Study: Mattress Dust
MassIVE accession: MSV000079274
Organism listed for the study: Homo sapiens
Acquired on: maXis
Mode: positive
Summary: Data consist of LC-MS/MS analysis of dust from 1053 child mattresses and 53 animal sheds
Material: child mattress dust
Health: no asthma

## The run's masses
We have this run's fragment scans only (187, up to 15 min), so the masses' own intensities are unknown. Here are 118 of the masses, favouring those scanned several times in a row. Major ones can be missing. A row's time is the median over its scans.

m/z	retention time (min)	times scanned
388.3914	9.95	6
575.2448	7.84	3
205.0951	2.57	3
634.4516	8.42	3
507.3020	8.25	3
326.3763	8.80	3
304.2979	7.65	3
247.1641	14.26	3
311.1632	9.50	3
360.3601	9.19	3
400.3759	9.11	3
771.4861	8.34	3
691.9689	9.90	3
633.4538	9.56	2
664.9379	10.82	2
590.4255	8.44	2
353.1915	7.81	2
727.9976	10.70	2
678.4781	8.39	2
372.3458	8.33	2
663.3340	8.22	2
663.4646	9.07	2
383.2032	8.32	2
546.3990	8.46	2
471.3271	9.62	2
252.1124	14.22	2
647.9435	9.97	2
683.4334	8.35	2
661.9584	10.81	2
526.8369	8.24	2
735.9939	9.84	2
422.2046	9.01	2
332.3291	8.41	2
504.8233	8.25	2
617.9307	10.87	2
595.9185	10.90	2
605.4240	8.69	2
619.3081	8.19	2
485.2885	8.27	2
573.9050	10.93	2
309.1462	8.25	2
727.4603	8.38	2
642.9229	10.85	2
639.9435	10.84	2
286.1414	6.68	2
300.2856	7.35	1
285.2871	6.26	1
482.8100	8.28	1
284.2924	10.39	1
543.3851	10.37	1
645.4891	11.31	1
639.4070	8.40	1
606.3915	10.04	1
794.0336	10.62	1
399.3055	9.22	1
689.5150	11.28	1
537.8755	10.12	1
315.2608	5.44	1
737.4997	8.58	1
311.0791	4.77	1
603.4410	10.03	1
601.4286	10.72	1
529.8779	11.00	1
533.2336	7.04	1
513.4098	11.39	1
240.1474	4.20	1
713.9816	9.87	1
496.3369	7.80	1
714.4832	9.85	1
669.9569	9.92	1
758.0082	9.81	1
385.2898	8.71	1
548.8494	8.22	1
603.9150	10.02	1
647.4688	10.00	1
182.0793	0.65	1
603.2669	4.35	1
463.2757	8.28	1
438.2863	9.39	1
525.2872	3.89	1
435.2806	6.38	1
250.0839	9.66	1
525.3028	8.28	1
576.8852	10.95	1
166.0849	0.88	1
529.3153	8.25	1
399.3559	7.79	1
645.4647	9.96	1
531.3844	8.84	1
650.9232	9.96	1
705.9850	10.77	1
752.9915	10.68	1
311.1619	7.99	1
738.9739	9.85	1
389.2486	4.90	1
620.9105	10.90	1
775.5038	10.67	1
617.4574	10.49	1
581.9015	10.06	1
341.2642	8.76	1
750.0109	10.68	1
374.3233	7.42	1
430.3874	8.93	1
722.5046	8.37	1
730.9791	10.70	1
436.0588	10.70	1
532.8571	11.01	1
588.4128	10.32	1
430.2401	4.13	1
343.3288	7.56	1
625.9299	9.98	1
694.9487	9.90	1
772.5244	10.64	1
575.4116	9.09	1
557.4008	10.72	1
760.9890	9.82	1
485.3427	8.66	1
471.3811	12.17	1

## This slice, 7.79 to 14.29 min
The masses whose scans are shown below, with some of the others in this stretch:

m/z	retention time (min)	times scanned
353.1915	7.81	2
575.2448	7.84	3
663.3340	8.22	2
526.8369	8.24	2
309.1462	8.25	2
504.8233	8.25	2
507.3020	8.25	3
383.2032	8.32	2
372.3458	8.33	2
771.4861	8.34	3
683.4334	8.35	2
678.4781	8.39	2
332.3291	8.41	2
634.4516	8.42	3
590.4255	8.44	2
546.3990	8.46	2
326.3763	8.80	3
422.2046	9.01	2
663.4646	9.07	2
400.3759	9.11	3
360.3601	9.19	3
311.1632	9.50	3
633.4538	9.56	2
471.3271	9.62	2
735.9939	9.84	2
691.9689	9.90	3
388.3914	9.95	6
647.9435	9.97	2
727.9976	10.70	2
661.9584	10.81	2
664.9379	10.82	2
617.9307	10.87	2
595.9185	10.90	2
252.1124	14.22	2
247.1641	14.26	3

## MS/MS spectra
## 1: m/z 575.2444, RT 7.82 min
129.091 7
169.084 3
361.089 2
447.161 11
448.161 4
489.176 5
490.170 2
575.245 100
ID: Formula candidates: C25H39N2O13+ 0.10. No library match.

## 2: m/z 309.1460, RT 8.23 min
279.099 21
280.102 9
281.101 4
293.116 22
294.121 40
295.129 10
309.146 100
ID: Formula candidates: C13H26O6P+ 0.27; C20H21O3+ 0.21. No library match.

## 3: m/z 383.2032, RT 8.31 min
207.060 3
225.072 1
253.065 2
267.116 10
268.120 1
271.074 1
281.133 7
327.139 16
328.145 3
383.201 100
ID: Likely Tributyl citrate, CCCCOC(=O)CC(O)(CC(=O)OCCCC)C(=O)OCCCC (C18H32O7, [M+Na]+). Likely class: Carboxylic acids and derivatives.
Assigned peaks:
  207.060 C9H12NaO4+
  225.072 C9H14NaO5+
  253.065 C10H14NaO6+
  271.074 C10H16NaO7+
  281.133 C13H22NaO5+
  327.139 C14H24NaO7+ loss of C4H8
  383.201 C18H32NaO7+ (precursor)
Ranked candidates for C18H32O7 [M+Na]+:
  Tributyl citrate, CCCCOC(=O)CC(O)(CC(=O)OCCCC)C(=O)OCCCC 0.87
  tris(2-methylpropyl) 2-hydroxypropane-1,2,3-tricarboxylate, CC(C)COC(=O)CC(O)(CC(=O)OCC(C)C)C(=O)OCC(C)C 0.06
  none of these 0.07

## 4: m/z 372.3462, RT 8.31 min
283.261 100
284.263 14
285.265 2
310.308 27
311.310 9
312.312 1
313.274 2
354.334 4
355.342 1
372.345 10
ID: Likely formula C22H45NO3 ([M+H]+, ion C22H46NO3+).
Assigned peaks:
  283.261 C18H35O2+ loss of C4H11NO
  310.308 C20H40NO+ loss of C2H6O2
  372.345 C22H46NO3+ (precursor)
Ranked candidates for C22H46NO3 [M]+:
  2-hexadecanoyloxyethyl-(2-hydroxyethyl)-dimethylazanium, CCCCCCCCCCCCCCCC(=O)OCC[N+](C)(C)CCO 0.11
  none of these 0.89

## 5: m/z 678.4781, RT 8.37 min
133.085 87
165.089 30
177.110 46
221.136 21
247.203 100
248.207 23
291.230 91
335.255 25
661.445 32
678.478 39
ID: Tentatively CCCCCCCCCc1ccc(OCCOCCOCCOCCOCCOCCOCCOCCOCCOCCO)cc1 or a related isomer (C35H64O11, [M+NH4]+).
Assigned peaks:
  133.085 C6H13O3+
  165.089 C10H13O2+
  221.136 C10H21O5+
  247.203 C17H27O+
  291.230 C19H31O2+
  335.255 C21H35O3+
  661.445 C35H65O11+ loss of NH3
  678.478 C35H68NO11+ (precursor)
Ranked candidates for C35H64O11 [M+NH4]+:
  CCCCCCCCCc1ccc(OCCOCCOCCOCCOCCOCCOCCOCCOCCOCCO)cc1 0.27
  CCCCCCC(C)(C)c1ccc(OCCOCCOCCOCCOCCOCCOCCOCCOCCOCCO)cc1 0.16
  CC(C)CC(C)CC(C)c1ccc(OCCOCCOCCOCCOCCOCCOCCOCCOCCOCCO)cc1 0.04
  none of these 0.53

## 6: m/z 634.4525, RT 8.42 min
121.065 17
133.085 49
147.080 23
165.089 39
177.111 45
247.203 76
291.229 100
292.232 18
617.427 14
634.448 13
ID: [M+NH4]+ of C33H60O10; best candidate, uncertain: Nonoxynol-9, CCCCCCCCCc1ccc(OCCOCCOCCOCCOCCOCCOCCOCCOCCO)cc1. Likely class: Phenol ethers.
Assigned peaks:
  121.065 C8H9O+
  133.085 C6H13O3+
  147.080 C10H11O+
  165.089 C10H13O2+
  247.203 C17H27O+
  291.229 C19H31O2+
  617.427 C33H61O10+ loss of NH3
  634.448 C33H64NO10+ (precursor)
Ranked candidates for C33H60O10 [M+NH4]+:
  Nonoxynol-9, CCCCCCCCCc1ccc(OCCOCCOCCOCCOCCOCCOCCOCCOCCO)cc1 0.53
  CCC(C)CCC(CC)c1ccc(OCCOCCOCCOCCOCCOCCOCCOCCOCCO)cc1 0.07
  CCC(C)CC(C)(CC)c1ccc(OCCOCCOCCOCCOCCOCCOCCOCCOCCO)cc1 0.06
  CCCCCCC(C)(C)c1ccc(OCCOCCOCCOCCOCCOCCOCCOCCOCCO)cc1 0.05
  none of these 0.29

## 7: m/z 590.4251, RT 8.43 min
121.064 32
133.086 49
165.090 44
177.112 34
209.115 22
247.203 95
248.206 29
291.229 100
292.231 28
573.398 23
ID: Tentatively CCCCCCCCCc1ccc(OCCOCCOCCOCCOCCOCCOCCOCCO)cc1 or a related isomer (C31H56O9, [M+NH4]+). Likely class: Benzene and substituted derivatives.
Assigned peaks:
  121.064 C8H9O+
  165.090 C10H13O2+
  209.115 C12H17O3+
  247.203 C17H27O+
  291.229 C19H31O2+
  573.398 C31H57O9+ loss of NH3
Ranked candidates for C31H56O9 [M+NH4]+:
  CCCCCCC(C)(C)c1ccc(OCCOCCOCCOCCOCCOCCOCCOCCO)cc1 0.19
  CCCCCCCCCc1ccc(OCCOCCOCCOCCOCCOCCOCCOCCO)cc1 0.19
  none of these 0.62

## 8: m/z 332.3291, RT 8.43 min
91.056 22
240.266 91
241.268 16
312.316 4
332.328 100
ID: Tentatively dodecyl-[(4-ethylphenyl)methyl]-dimethylazanium, CCCCCCCCCCCC[N+](C)(C)Cc1ccc(CC)cc1 or a related isomer (C23H42N, [M]+). This scan alone may not settle the call.
Assigned peaks:
  240.266 C16H34N+ loss of C7H8
  332.328 C23H42N+ (precursor)

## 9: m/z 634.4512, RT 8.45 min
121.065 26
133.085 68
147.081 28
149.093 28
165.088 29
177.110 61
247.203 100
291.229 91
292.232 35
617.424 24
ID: [M+NH4]+ of C33H60O10; best candidate, uncertain: Nonoxynol-9, CCCCCCCCCc1ccc(OCCOCCOCCOCCOCCOCCOCCOCCOCCO)cc1. Likely class: Phenol ethers.
Assigned peaks:
  121.065 C8H9O+
  133.085 C6H13O3+
  147.081 C10H11O+
  247.203 C17H27O+
  291.229 C19H31O2+
  617.424 C33H61O10+ loss of NH3
Ranked candidates for C33H60O10 [M+NH4]+:
  Nonoxynol-9, CCCCCCCCCc1ccc(OCCOCCOCCOCCOCCOCCOCCOCCOCCO)cc1 0.53
  CCC(C)CCC(CC)c1ccc(OCCOCCOCCOCCOCCOCCOCCOCCOCCO)cc1 0.07
  CCC(C)CC(C)(CC)c1ccc(OCCOCCOCCOCCOCCOCCOCCOCCOCCO)cc1 0.06
  CCCCCCC(C)(C)c1ccc(OCCOCCOCCOCCOCCOCCOCCOCCOCCO)cc1 0.05
  none of these 0.29

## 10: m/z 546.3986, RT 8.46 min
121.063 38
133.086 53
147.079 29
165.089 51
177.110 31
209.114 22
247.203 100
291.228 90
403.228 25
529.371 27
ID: Tentatively CCCCCCCCCc1ccc(OCCOCCOCCOCCOCCOCCOCCO)cc1 or a related isomer (C29H52O8, [M+NH4]+).
Assigned peaks:
  121.063 C8H9O+
  147.079 C10H11O+
  165.089 C10H13O2+
  209.114 C12H17O3+
  247.203 C17H27O+
  291.228 C19H31O2+
  403.228 C20H35O8+
  529.371 C29H53O8+ loss of NH3
Ranked candidates for C29H52O8 [M+NH4]+:
  CCCCCCCCCc1ccc(OCCOCCOCCOCCOCCOCCOCCO)cc1 0.21
  CCCCCCC(C)(C)c1ccc(OCCOCCOCCOCCOCCOCCOCCO)cc1 0.17
  none of these 0.62

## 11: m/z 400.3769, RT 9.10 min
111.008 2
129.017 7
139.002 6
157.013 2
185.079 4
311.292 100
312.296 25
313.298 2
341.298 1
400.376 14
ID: Tentatively 2-hydroxyethyl-dimethyl-(2-octadecanoyloxyethyl)azanium, CCCCCCCCCCCCCCCCCC(=O)OCC[N+](C)(C)CCO or a related isomer (C24H50NO3, [M]+).
Assigned peaks:
  311.292 C20H39O2+ loss of C4H11NO
  400.376 C24H50NO3+ (precursor)

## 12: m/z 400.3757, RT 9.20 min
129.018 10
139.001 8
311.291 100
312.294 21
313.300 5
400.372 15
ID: Ion formula C24H50NO3+; adduct and structure open. This scan alone may not settle the call.
Assigned peaks:
  311.291 C20H39O2+ loss of C4H11NO
  400.372 C24H50NO3+ (precursor)
Ranked candidates for C24H50NO3 [M]+:
  2-hydroxyethyl-dimethyl-(2-octadecanoyloxyethyl)azanium, CCCCCCCCCCCCCCCCCC(=O)OCC[N+](C)(C)CCO 0.42
  none of these 0.58

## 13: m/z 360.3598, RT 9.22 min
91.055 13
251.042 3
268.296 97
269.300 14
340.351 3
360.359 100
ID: Tentatively Cetalkonium, CCCCCCCCCCCCCCCC[N+](C)(C)Cc1ccccc1 or a related isomer (C25H46N, [M]+). Likely class: Benzene and substituted derivatives. This scan alone may not settle the call.
Assigned peaks:
  91.055 C7H7+
  268.296 C18H38N+ loss of C7H8
  360.359 C25H46N+ (precursor)

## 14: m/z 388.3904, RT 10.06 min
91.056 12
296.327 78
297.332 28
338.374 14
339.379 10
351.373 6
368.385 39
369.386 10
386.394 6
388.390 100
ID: [M]+ of C27H50N: N-Benzyldimethylstearyl ammonium, CCCCCCCCCCCCCCCCCC[N+](C)(C)Cc1ccccc1, or an isomer much like it.

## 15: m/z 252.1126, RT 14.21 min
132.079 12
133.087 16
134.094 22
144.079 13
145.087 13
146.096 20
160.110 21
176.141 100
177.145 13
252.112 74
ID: Formula candidates: C14H19ClNO+ 0.25. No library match.

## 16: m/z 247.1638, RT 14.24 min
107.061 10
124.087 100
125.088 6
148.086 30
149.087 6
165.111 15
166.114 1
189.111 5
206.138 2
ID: Best ion formula, uncertain: C12H19N6+.
Assigned peaks:
  107.061 C6H7N2+
  124.087 C6H10N3+
  148.086 C8H10N3+ loss of C4H9N3
  165.111 C8H13N4+ loss of C4H6N2
  189.111 C10H13N4+ loss of C2H6N2

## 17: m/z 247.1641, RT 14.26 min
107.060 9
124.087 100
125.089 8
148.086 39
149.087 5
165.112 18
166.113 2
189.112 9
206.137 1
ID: Best ion formula, uncertain: C12H19N6+.
Assigned peaks:
  107.060 C6H7N2+
  124.087 C6H10N3+
  148.086 C8H10N3+ loss of C4H9N3
  165.112 C8H13N4+ loss of C4H6N2
  189.112 C10H13N4+ loss of C2H6N2

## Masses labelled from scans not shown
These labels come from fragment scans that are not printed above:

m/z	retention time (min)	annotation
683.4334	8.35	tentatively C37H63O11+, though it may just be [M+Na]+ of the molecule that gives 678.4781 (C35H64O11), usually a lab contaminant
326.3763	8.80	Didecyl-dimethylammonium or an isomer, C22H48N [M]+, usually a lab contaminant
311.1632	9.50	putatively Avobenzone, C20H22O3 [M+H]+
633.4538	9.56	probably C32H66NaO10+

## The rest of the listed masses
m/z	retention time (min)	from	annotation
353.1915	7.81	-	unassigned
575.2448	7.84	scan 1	unassigned
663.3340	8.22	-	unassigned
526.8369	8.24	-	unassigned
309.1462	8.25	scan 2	unassigned
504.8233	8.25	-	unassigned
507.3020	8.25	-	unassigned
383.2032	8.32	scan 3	likely Tributyl citrate, C18H32O7 [M+Na]+, usually a lab contaminant
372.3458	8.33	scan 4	probably C22H45NO3 [M+H]+
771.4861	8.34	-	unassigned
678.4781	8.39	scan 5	tentatively CCCCCCCCCc1ccc(OCCOCCOCCOCCOCCOCCOCCOCCOCCOCCO)cc1 or an isomer, C35H64O11 [M+NH4]+, usually a lab contaminant
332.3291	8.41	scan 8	tentatively dodecyl-[(4-ethylphenyl)methyl]-dimethylazanium or an isomer, C23H42N [M]+, usually a lab contaminant
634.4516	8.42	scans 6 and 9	tentatively Nonoxynol-9, C33H60O10 [M+NH4]+, usually a lab contaminant
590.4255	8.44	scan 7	tentatively CCCCCCCCCc1ccc(OCCOCCOCCOCCOCCOCCOCCOCCO)cc1 or an isomer, C31H56O9 [M+NH4]+, usually a lab contaminant
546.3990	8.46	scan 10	tentatively CCCCCCCCCc1ccc(OCCOCCOCCOCCOCCOCCOCCO)cc1 or an isomer, C29H52O8 [M+NH4]+, usually a lab contaminant
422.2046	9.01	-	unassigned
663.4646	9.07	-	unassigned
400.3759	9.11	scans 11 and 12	tentatively 2-hydroxyethyl-dimethyl-(2-octadecanoyloxyethyl)azanium or an isomer, C24H50NO3 [M]+, usually a lab contaminant
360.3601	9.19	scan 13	tentatively Cetalkonium or an isomer, C25H46N [M]+, usually a lab contaminant
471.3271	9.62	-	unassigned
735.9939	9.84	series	probably an ethoxylated polymer, in a series 44.026 Da apart in neutral mass
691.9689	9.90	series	probably an ethoxylated polymer, in a series 44.026 Da apart in neutral mass
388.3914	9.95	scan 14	likely N-Benzyldimethylstearyl ammonium or an isomer, C27H50N [M]+, usually a lab contaminant
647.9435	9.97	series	probably an ethoxylated polymer, in a series 44.026 Da apart in neutral mass
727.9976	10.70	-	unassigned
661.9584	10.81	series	probably an ethoxylated polymer, in a series 44.026 Da apart in neutral mass
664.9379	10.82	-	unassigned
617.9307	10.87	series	probably an ethoxylated polymer, in a series 44.026 Da apart in neutral mass
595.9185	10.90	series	probably an ethoxylated polymer, in a series 44.026 Da apart in neutral mass
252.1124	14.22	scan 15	unassigned
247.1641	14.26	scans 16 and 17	tentatively C12H19N6+